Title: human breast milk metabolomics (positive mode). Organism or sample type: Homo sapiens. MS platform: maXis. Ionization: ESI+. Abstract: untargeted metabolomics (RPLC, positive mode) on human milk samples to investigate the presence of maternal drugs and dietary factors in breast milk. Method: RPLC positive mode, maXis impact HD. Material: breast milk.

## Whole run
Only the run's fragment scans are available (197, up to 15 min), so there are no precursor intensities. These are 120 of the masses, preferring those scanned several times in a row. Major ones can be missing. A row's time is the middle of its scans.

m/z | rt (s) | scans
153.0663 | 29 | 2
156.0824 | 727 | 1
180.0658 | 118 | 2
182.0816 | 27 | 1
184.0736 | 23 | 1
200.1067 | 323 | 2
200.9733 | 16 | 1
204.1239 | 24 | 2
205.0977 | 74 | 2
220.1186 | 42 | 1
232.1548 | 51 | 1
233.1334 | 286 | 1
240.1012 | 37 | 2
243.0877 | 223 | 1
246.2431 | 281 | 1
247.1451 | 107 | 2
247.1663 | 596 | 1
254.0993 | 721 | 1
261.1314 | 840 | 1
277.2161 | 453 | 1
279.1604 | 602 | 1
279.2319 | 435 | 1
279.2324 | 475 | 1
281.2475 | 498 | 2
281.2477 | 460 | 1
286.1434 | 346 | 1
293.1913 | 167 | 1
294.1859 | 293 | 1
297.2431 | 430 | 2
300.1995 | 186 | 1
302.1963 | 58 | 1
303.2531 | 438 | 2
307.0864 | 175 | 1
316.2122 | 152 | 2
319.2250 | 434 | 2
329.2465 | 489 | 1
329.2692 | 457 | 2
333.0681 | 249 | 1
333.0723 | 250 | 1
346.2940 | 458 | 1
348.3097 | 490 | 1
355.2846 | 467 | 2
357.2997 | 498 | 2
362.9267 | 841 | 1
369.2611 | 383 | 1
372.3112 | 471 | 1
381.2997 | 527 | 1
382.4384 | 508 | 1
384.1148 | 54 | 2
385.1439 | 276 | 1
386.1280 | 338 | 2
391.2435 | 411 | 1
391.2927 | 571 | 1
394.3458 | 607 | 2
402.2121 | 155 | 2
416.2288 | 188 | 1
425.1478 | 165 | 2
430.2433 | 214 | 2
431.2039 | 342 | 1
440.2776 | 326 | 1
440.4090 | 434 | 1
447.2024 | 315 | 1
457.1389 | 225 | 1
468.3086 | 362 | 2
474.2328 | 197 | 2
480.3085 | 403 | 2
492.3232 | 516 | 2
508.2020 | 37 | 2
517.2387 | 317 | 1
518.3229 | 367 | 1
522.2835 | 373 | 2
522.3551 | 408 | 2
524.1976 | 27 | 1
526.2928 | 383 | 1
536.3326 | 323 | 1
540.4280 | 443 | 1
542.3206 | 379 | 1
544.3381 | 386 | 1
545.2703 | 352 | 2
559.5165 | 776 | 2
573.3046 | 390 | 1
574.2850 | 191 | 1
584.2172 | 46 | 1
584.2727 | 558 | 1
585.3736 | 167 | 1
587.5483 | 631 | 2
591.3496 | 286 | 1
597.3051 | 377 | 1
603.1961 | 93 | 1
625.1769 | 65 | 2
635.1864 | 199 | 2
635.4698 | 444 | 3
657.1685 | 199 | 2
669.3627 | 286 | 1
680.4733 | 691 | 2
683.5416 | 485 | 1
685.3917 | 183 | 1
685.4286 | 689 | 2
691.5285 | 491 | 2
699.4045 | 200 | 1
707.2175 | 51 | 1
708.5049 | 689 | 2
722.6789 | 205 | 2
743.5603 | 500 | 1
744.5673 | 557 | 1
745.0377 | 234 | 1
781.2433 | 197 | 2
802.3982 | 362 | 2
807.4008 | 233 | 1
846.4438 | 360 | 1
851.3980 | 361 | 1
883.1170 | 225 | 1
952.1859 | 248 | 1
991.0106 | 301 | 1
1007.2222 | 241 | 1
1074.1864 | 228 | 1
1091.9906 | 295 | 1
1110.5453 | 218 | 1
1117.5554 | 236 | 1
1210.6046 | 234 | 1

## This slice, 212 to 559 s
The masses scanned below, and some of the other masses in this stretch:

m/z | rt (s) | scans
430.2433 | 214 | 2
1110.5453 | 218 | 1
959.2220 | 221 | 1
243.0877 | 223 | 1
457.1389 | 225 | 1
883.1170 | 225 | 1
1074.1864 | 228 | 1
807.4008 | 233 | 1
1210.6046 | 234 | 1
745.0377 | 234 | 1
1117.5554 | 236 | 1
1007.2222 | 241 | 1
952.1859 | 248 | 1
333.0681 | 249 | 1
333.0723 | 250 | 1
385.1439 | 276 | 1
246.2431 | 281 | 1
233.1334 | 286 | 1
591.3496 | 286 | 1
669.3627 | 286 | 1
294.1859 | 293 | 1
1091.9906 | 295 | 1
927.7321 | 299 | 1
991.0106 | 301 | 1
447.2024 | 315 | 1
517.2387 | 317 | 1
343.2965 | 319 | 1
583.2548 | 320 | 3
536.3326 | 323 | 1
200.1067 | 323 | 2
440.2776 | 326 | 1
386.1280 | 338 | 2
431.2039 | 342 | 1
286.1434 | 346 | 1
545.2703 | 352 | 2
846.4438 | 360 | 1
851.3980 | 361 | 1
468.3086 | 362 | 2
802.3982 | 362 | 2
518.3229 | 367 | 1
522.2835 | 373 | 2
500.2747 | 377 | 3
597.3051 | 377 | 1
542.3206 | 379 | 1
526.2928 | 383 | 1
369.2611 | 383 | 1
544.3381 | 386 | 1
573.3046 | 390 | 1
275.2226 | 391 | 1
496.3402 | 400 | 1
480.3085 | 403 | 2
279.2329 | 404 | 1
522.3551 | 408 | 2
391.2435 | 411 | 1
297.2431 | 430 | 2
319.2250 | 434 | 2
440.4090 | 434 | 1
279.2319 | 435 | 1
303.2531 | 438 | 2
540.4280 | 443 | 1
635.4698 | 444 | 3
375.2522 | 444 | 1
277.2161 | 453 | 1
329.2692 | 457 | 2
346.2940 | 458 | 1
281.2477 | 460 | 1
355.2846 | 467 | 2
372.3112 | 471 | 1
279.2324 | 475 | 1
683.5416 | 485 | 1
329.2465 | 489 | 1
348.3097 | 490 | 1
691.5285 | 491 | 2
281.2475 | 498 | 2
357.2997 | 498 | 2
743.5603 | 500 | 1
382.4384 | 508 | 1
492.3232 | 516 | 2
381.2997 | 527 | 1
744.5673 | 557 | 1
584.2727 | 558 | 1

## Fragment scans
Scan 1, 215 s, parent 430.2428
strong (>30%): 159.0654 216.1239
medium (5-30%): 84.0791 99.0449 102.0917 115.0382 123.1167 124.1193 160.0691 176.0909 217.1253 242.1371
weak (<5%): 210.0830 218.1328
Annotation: [M+H]+ of C21H35NO8, probably COC(=O)CCC(=O)OCCN1C(C)(C)CC(OC(=O)CCC(=O)OC)CC1(C)C. Estimated probability 0.76.
Assigned peaks: 242.1371: C12H20NO4+; 216.1239: C10H18NO4+; 176.0909: C7H14NO4+; 159.0654: C7H11O4+; 123.1167: C9H15+; 115.0382: C5H7O3+; 102.0917: C5H12NO+; 99.0449: C5H7O2+
Structure candidates for C21H35NO8 [M+H]+, most likely first: COC(=O)CCC(=O)OCCN1C(C)(C)CC(OC(=O)CCC(=O)OC)CC1(C)C (0.76); other (0.24)

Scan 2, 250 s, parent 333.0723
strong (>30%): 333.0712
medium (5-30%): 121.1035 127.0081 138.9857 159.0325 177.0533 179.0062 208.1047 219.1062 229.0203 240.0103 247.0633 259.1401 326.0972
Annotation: Candidate ion formulas, none certain: C16H17N2O2S2+, score 0.25.

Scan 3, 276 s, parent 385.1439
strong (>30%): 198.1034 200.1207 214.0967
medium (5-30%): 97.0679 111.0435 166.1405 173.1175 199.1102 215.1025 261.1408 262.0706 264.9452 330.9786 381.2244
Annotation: C18H21N6O2S+; most likely C18H20N6O2S as [M+H]+. No structure assigned. A better scan would help confirm this. Estimated probability 0.75.
Assigned peaks: 261.1408: C15H21N2S+; 214.0967: C12H12N3O+; 111.0435: C6H7O2+
Structure candidates for C18H20N6O2S [M+H]+, most likely first: Cc1cc(C)nc(Nc2ccc(S(=O)(=O)Nc3nc(C)cc(C)n3)cc2)n1 (in silico) (0.14); other (0.86)

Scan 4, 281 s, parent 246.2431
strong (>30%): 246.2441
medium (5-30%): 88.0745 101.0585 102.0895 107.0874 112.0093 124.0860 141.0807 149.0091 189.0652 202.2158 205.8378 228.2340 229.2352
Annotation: Tentative composition C14H32NO2+.

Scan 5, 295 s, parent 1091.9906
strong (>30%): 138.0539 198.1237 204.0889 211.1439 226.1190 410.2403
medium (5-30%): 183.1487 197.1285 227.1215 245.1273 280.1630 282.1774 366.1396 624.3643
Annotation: Not annotated.

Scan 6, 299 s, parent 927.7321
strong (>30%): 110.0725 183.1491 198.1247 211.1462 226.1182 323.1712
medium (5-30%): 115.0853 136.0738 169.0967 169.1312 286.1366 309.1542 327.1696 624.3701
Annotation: By mass alone: 115.0853 C5H11N2O+.

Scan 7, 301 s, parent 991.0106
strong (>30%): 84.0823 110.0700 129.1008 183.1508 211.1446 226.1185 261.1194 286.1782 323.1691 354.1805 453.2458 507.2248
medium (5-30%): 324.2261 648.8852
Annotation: By mass alone: 84.0823 C5H10N+. Commonly read as 84.0823 (lysine or pipecolate immonium), though other structures fit.

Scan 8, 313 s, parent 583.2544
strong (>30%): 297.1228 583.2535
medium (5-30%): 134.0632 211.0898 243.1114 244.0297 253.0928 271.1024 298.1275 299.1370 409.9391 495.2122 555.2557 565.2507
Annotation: Tentative composition C33H35N4O6+. Estimated probability 0.73.
Assigned peaks: 583.2535: precursor; 565.2507: C33H33N4O5+ (loss of H2O); 271.1024: C10H15N4O5+; 253.0928: C10H13N4O4+
Structure candidates for C33H34N4O6 [M+H]+, most likely first: C=CC1=C(C)C(=O)NC1=Cc1[nH]c(Cc2[nH]c3c(c2CCC(=O)O)C(C)C2=C(C=C)C(=O)NC2=C3)c(CCC(=O)O)c1C (0.06); COc1cn2c(c(Cc3c4n(cc(OC)c3=O)-c3c(ccnc3CC(C)C)C4O)c1=O)C(=O)c1ccnc(CC(C)C)c1-2 (in silico) (0.04); other (0.90)

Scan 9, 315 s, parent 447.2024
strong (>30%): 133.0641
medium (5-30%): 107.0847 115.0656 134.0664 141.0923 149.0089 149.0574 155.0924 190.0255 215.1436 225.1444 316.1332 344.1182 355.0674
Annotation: Tentative composition C24H31O8+. Estimated probability 0.54.
Assigned peaks: 215.1436: C15H19O+; 149.0089: C4H5O6+; 141.0923: C8H13O2+; 133.0641: C9H9O+; 107.0847: C8H11+

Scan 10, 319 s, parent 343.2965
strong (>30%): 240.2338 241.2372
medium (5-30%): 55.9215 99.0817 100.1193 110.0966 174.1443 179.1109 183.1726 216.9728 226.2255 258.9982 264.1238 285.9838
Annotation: Tentative composition C19H39N2O3+. Estimated probability 0.89.
Assigned peaks: 240.2338: C15H30NO+; 110.0966: C7H12N+; 99.0817: C6H11O+

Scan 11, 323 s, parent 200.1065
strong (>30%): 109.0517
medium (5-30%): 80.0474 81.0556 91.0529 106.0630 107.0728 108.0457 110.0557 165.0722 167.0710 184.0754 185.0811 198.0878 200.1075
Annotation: C13H14NO+; most likely C13H13NO as [M+H]+. No structure assigned. Estimated probability 0.88.
Assigned peaks: 200.1075: precursor; 184.0754: C12H10NO+ (loss of CH4); 108.0457: C6H6NO+ (loss of C7H8); 91.0529: C7H7+
Structure candidates for C13H13NO [M+H]+, most likely first: 3-(4-methylanilino)phenol, Cc1ccc(Nc2cccc(O)c2)cc1 (0.10); p-(p-Toluidino)phenol, Cc1ccc(Nc2ccc(O)cc2)cc1 (0.04); other (0.86)

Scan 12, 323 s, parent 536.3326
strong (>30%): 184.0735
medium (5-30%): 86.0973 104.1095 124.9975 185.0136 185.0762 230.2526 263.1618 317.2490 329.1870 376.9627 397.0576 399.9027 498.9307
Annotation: C26H51NO8P+; most likely C26H50NO8P as [M+H]+. No structure assigned. A better scan would help confirm this. Estimated probability 0.77.
Assigned peaks: 329.1870: C17H30O4P+; 184.0735: C5H15NO4P+; 86.0973: C5H12N+

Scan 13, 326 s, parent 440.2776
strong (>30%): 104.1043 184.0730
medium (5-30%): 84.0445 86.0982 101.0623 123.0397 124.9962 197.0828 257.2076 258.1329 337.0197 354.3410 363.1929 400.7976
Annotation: Probably LPC 12:0, C20H42NO7P, as [M+H]+. Estimated probability 0.89.
Assigned peaks: 363.1929: C17H32O6P+; 197.0828: C10H13O4+; 184.0730: C5H15NO4P+; 86.0982: C5H12N+; 84.0445: C4H6NO+

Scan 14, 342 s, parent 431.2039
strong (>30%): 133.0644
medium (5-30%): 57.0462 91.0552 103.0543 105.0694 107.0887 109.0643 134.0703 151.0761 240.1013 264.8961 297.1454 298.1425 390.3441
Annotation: Tentative composition C24H31O7+. A better scan would help confirm this. Estimated probability 0.70.
Assigned peaks: 151.0761: C9H11O2+; 133.0644: C9H9O+; 109.0643: C7H9O+; 105.0694: C8H9+; 103.0543: C8H7+; 91.0552: C7H7+

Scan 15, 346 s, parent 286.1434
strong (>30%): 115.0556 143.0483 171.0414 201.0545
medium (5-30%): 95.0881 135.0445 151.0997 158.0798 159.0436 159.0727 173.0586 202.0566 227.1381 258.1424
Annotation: [M+H]+ of C17H19NO3, probably Piperine, O=C(C=CC=Cc1ccc2c(c1)OCO2)N1CCCCC1. Estimated probability 0.88.
Assigned peaks: 201.0545: C12H9O3+ (loss of C5H11N); 173.0586: C11H9O2+; 159.0436: C10H7O2+; 143.0483: C10H7O+; 135.0445: C8H7O2+; 115.0556: C9H7+
Structure candidates for C17H19NO3 [M+H]+, most likely first: Piperine, O=C(C=CC=Cc1ccc2c(c1)OCO2)N1CCCCC1 (0.88); other (0.12)

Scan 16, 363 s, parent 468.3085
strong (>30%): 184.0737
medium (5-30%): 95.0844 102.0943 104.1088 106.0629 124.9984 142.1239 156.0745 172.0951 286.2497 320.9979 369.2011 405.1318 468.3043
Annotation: Tentative composition C22H47NO7P+. Estimated probability 0.89.
Assigned peaks: 468.3043: precursor; 369.2011: C16H34O7P+ (loss of C6H13N); 184.0737: C5H15NO4P+; 142.1239: C8H16NO+; 104.1088: C5H14NO+; 95.0844: C7H11+

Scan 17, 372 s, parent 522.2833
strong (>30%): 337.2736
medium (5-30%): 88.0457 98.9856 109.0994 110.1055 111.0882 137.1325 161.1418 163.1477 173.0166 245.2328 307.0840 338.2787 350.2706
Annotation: Probably LPS 18:2, C24H44NO9P, as [M+H]+. Estimated probability 0.76.
Assigned peaks: 350.2706: C21H36NO3+; 337.2736: C21H37O3+; 163.1477: C12H19+; 137.1325: C10H17+; 98.9856: H4O4P+

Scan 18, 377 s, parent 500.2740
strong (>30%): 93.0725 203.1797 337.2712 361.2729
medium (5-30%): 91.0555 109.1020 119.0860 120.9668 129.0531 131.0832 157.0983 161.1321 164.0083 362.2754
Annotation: Tentatively the lipid LPE 18:2 (C23H44NO7P, [M+Na]+). A better scan would help confirm this. Estimated probability 0.60.
Assigned peaks: 361.2729: C21H38NaO3+; 203.1797: C15H23+; 164.0083: C2H8NNaO4P+; 129.0531: C4H10NaO3+; 119.0860: C9H11+; 109.1020: C8H13+; 91.0555: C7H7+

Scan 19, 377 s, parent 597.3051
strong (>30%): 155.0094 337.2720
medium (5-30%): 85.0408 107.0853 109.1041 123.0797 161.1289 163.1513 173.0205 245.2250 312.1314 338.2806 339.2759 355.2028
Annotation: Tentative composition C27H50O12P+. Estimated probability 0.54. Likely class: Glycerophospholipids.
Assigned peaks: 355.2028: C19H32O4P+; 337.2720: C21H37O3+; 245.2250: C18H29+; 173.0205: C3H10O6P+; 155.0094: C3H8O5P+; 123.0797: C8H11O+; 107.0853: C8H11+

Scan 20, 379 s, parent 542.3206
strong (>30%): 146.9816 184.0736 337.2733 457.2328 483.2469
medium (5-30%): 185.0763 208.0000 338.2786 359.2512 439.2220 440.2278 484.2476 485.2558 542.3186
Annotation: Tentative composition C26H50NNaO7P+. Estimated probability 0.87.
Assigned peaks: 542.3186: precursor; 483.2469: C23H41NaO7P+ (loss of C3H9N); 457.2328: C21H39NaO7P+ (loss of C5H11N); 439.2220: C21H37NaO6P+; 146.9816: C2H5NaO4P+

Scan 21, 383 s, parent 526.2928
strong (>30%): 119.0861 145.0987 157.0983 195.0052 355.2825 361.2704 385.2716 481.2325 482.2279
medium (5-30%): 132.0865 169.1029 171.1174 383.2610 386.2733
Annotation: Tentative composition C27H45NO7P+.

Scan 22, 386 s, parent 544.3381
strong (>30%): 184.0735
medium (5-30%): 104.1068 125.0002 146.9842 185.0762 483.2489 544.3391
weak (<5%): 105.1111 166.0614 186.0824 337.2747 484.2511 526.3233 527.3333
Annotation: Probably LPC 20:4, C28H50NO7P, as [M+H]+. Estimated probability 0.71.
Assigned peaks: 544.3391: precursor; 184.0735: C5H15NO4P+; 146.9842: C4H4O4P+; 125.0002: C2H6O4P+; 104.1068: C5H14NO+

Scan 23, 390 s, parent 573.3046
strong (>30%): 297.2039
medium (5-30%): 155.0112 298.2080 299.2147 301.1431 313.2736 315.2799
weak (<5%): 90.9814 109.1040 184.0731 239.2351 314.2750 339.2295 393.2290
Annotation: Tentative composition C25H50O12P+. The call may need more than this one scan. Estimated probability 0.56.
Assigned peaks: 313.2736: C19H37O3+; 297.2039: C17H29O4+; 239.2351: C16H31O+; 155.0112: C3H8O5P+

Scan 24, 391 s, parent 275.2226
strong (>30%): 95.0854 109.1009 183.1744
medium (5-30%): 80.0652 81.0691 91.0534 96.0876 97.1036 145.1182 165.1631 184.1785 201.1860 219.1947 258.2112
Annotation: Tentatively the lipid MG 12:0 (C15H30O4, [M+H]+). Estimated probability 0.58.
Assigned peaks: 219.1947: C12H27O3+ (loss of C3H4O); 201.1860: C12H25O2+ (loss of C3H6O2); 183.1744: C12H23O+ (loss of C3H8O3); 165.1631: C12H21+; 109.1009: C8H13+; 95.0854: C7H11+; 91.0534: C7H7+; 81.0691: C6H9+

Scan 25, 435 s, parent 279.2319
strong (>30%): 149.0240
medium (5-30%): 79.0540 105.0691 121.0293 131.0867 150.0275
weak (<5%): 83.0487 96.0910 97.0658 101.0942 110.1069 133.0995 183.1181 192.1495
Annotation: Tentative composition C18H31O2+. A better scan would help confirm this. Much of the strong signal is not assigned to this ion.

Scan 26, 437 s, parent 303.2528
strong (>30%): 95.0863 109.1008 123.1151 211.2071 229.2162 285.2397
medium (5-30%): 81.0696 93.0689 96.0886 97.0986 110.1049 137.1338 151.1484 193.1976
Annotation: C17H35O4+; most likely C17H34O4 as [M+H]+. No structure assigned. Estimated probability 0.95.
Assigned peaks: 229.2162: C14H29O2+ (loss of C3H6O2); 211.2071: C14H27O+ (loss of C3H8O3); 151.1484: C11H19+; 137.1338: C10H17+; 109.1008: C8H13+; 95.0863: C7H11+; 93.0689: C7H9+; 81.0696: C6H9+

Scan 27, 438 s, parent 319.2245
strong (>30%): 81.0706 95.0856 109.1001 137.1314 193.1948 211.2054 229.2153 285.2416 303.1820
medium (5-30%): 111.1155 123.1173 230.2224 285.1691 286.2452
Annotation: Ion formula C18H32NaO3+; adduct and structure open. This ion alone may not settle the call. Estimated probability 0.97.
Assigned peaks: 229.2153: C14H29O2+ (loss of C4H3NaO); 211.2054: C14H27O+; 123.1173: C9H15+; 111.1155: C8H15+; 95.0856: C7H11+; 81.0706: C6H9+

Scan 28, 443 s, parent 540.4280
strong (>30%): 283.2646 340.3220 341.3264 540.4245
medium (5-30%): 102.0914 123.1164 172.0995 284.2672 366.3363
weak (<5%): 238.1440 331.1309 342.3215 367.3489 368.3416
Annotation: C31H58NO6+; most likely C31H57NO6 as [M+H]+. No structure assigned. Estimated probability 0.79.
Assigned peaks: 540.4245: precursor; 366.3363: C23H44NO2+; 340.3220: C21H42NO2+; 283.2646: C18H35O2+; 123.1164: C9H15+; 102.0914: C5H12NO+
Structure candidates for C31H57NO6 [M+H]+, most likely first: CCCCCCCCCCCCCCCC(=O)OCCN1C(C)(C)CC(OC(=O)CCC(=O)O)CC1(C)C (in silico) (0.23); other (0.77)

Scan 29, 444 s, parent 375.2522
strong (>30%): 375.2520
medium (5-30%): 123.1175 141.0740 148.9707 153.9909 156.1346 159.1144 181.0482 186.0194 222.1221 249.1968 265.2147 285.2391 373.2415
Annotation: Ion formula C21H36NaO4+; adduct and structure open. This ion alone may not settle the call.

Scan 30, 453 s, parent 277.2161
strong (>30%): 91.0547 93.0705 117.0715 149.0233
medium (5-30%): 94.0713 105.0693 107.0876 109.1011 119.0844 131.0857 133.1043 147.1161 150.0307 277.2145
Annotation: Ion formula C18H29O2+; adduct and structure open. Estimated probability 1.00.
Assigned peaks: 277.2145: precursor; 147.1161: C11H15+; 131.0857: C10H11+; 119.0844: C9H11+; 117.0715: C9H9+; 109.1011: C8H13+; 105.0693: C8H9+; 93.0705: C7H9+; 91.0547: C7H7+

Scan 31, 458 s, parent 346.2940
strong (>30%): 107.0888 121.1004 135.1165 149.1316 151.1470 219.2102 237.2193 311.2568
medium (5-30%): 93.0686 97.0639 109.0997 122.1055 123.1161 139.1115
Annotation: C19H40NO4+; most likely C19H36O4 as [M+NH4]+. No structure assigned. Estimated probability 0.95. Likely class: Glycerolipids.
Assigned peaks: 311.2568: C19H35O3+ (loss of H2O + NH3); 219.2102: C16H27+; 151.1470: C11H19+; 149.1316: C11H17+; 139.1115: C9H15O+; 135.1165: C10H15+; 123.1161: C9H15+; 121.1004: C9H13+; 97.0639: C6H9O+; 93.0686: C7H9+

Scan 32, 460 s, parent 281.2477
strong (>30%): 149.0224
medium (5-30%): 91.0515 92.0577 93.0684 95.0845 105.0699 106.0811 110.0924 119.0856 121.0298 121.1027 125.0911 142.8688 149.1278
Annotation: Tentative composition C18H33O2+. Much of the strong signal is not assigned to this ion.

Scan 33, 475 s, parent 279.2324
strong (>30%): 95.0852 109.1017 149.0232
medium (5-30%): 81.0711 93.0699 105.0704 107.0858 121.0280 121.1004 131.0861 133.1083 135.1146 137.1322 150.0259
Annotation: Ion formula C18H31O2+; adduct and structure open. Estimated probability 0.99.
Assigned peaks: 137.1322: C10H17+; 131.0861: C10H11+; 121.1004: C9H13+; 109.1017: C8H13+; 107.0858: C8H11+; 105.0704: C8H9+; 95.0852: C7H11+; 93.0699: C7H9+; 81.0711: C6H9+

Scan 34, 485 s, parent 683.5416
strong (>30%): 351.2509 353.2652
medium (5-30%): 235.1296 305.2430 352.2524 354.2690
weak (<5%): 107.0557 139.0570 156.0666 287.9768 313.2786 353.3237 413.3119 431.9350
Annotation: Ion formula C38H76NaO8+; adduct and structure open. A better scan would help confirm this. Estimated probability 0.93.
Assigned peaks: 353.3237: C26H41+; 353.2652: C19H38NaO4+; 305.2430: C18H34NaO2+

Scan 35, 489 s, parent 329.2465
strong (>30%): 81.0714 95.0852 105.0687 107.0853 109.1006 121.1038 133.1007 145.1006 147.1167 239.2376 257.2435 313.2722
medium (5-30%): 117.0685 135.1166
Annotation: Tentative composition C20H34NaO2+. Estimated probability 0.66.
Assigned peaks: 239.2376: C16H31O+ (loss of C4H3NaO); 147.1167: C11H15+; 135.1166: C10H15+; 107.0853: C8H11+; 95.0852: C7H11+; 81.0714: C6H9+

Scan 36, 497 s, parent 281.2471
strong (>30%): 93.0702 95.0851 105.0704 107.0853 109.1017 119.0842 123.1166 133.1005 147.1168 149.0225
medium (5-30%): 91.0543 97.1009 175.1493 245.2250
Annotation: Ion formula C18H33O2+; adduct and structure open. Estimated probability 1.00. Likely class: Fatty Acyls.
Assigned peaks: 245.2250: C18H29+ (loss of 2 H2O); 147.1168: C11H15+; 133.1005: C10H13+; 123.1166: C9H15+; 119.0842: C9H11+; 109.1017: C8H13+; 107.0853: C8H11+; 105.0704: C8H9+; 97.1009: C7H13+; 95.0851: C7H11+; 93.0702: C7H9+; 91.0543: C7H7+

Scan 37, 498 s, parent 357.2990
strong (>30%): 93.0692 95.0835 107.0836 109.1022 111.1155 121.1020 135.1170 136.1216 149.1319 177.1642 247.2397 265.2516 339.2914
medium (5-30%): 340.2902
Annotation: C21H41O4+; most likely C21H40O4 as [M+H]+. No structure assigned.

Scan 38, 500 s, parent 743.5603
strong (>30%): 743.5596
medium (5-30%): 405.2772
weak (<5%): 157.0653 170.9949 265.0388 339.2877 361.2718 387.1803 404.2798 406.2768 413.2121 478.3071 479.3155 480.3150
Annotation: Tentative composition C42H80O8P+. Estimated probability 0.59.
Assigned peaks: 743.5596: precursor; 479.3155: C24H48O7P+; 361.2718: C23H37O3+; 339.2877: C21H39O3+; 157.0653: C11H9O+

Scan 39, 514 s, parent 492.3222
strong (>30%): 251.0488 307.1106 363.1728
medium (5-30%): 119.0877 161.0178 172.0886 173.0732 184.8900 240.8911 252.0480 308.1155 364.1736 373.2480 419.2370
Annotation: [M+NH4]+ of C28H43O4P; best candidate, uncertain: bis(2,4-ditert-butylphenyl) hydrogen phosphate, CC(C)(C)c1ccc(OP(=O)(O)Oc2ccc(C(C)(C)C)cc2C(C)(C)C)c(C(C)(C)C)c1. A better scan would help confirm this. Estimated probability 0.59.
Assigned peaks: 419.2370: C24H36O4P+ (loss of C4H11N); 373.2480: C20H38O4P+; 363.1728: C20H28O4P+; 307.1106: C16H20O4P+
Structure candidates for C28H43O4P [M+NH4]+, most likely first: bis(2,4-ditert-butylphenyl) hydrogen phosphate, CC(C)(C)c1ccc(OP(=O)(O)Oc2ccc(C(C)(C)C)cc2C(C)(C)C)c(C(C)(C)C)c1 (0.59); bis(2,6-ditert-butylphenyl) hydrogen phosphate, CC(C)(C)c1cccc(C(C)(C)C)c1OP(=O)(O)Oc1c(C(C)(C)C)cccc1C(C)(C)C (0.03); bis(3,5-ditert-butylphenyl) hydrogen phosphate, CC(C)(C)c1cc(OP(=O)(O)Oc2cc(C(C)(C)C)cc(C(C)(C)C)c2)cc(C(C)(C)C)c1 (0.03); other (0.35)

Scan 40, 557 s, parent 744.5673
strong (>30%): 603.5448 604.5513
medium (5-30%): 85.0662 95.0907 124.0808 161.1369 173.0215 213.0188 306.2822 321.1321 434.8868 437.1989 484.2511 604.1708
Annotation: Neutral losses: C2H8NO4P to 603.5448. By mass alone: 85.0662 C5H9O+.

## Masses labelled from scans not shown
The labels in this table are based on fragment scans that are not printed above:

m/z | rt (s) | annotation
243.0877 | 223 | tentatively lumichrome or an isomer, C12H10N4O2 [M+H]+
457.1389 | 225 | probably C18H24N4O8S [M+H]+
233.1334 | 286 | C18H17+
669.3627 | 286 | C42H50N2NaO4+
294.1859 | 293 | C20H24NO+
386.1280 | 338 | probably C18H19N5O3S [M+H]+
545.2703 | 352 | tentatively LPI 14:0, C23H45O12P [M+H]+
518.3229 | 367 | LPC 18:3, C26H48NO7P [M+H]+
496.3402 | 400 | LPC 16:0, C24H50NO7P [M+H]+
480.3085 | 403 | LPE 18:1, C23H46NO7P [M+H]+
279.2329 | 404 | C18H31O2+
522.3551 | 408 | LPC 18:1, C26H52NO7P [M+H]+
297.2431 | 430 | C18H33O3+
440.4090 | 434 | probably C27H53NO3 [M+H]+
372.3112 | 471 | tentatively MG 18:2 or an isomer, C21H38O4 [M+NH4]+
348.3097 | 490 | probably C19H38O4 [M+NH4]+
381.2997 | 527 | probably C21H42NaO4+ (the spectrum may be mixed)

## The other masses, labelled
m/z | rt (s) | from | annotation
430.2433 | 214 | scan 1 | likely COC(=O)CCC(=O)OCCN1C(C)(C)CC(OC(=O)CCC(=O)OC)CC1(C)C, C21H35NO8 [M+H]+, usually a lab contaminant
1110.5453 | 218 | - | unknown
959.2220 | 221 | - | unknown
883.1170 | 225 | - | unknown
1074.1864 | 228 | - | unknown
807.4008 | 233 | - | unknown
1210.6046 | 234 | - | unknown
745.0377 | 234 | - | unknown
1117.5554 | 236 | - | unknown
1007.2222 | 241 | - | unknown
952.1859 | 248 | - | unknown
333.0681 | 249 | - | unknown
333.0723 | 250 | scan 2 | unknown
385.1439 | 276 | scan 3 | probably C18H20N6O2S [M+H]+
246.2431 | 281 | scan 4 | tentatively C14H32NO2+
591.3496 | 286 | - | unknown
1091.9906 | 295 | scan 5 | unknown
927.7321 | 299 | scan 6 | unknown
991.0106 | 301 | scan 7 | unknown
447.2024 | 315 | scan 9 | tentatively C24H31O8+
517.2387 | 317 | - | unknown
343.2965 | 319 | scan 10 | tentatively C19H39N2O3+
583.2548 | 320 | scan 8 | tentatively C33H35N4O6+
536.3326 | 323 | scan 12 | probably C26H50NO8P [M+H]+
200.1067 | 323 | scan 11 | probably C13H13NO [M+H]+
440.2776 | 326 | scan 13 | likely LPC 12:0, C20H42NO7P [M+H]+, often an added standard
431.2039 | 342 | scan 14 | tentatively C24H31O7+
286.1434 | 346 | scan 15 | likely Piperine, C17H19NO3 [M+H]+
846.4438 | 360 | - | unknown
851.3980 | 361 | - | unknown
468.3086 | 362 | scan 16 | tentatively C22H47NO7P+
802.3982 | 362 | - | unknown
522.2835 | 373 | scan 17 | likely LPS 18:2, C24H44NO9P [M+H]+
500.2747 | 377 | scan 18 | tentatively LPE 18:2, C23H44NO7P [M+Na]+
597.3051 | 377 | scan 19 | tentatively C27H50O12P+
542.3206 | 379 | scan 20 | tentatively C26H50NNaO7P+
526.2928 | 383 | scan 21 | tentatively C27H45NO7P+
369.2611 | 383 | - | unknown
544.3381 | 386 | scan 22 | likely LPC 20:4, C28H50NO7P [M+H]+
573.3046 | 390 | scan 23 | tentatively C25H50O12P+
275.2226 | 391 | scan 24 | tentatively MG 12:0, C15H30O4 [M+H]+
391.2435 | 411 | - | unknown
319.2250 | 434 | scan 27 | probably C18H32NaO3+
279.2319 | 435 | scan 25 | tentatively C18H31O2+ (the spectrum may be mixed)
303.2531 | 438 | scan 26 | probably C17H34O4 [M+H]+
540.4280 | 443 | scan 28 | probably C31H57NO6 [M+H]+
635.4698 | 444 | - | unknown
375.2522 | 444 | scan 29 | probably C21H36NaO4+
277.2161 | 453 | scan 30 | C18H29O2+
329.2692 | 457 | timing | probably [M+H]+ of the molecule that gives 346.2940 (C19H36O4)
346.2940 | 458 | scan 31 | probably C19H36O4 [M+NH4]+
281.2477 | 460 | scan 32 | tentatively C18H33O2+ (the spectrum may be mixed)
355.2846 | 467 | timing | probably [M+H]+ of the molecule that gives 372.3112 (tentatively MG 18:2 or an isomer)
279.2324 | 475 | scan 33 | C18H31O2+
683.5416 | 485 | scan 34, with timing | probably [2M+Na]+ of the molecule that gives 348.3097 (C19H38O4)
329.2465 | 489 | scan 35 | tentatively C20H34NaO2+
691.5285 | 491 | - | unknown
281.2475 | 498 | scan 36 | C18H33O2+
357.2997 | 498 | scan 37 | probably C21H40O4 [M+H]+
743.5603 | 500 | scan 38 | tentatively C42H80O8P+
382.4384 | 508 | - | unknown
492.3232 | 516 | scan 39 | tentatively bis(2,4-ditert-butylphenyl) hydrogen phosphate, C28H43O4P [M+NH4]+, usually a lab contaminant
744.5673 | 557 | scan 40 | unknown
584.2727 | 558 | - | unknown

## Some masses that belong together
- At 458 s, 2 masses probably come from one molecule, C19H36O4: 346.2940 [M+NH4]+ and 329.2692 [M+H]+.
- At 471 s, 2 masses probably come from one molecule, tentatively MG 18:2 or an isomer (C21H38O4): 372.3112 [M+NH4]+ and 355.2846 [M+H]+.
- At 490 s, 2 masses probably come from one molecule, C19H38O4: 348.3097 [M+NH4]+ and 683.5416 [2M+Na]+.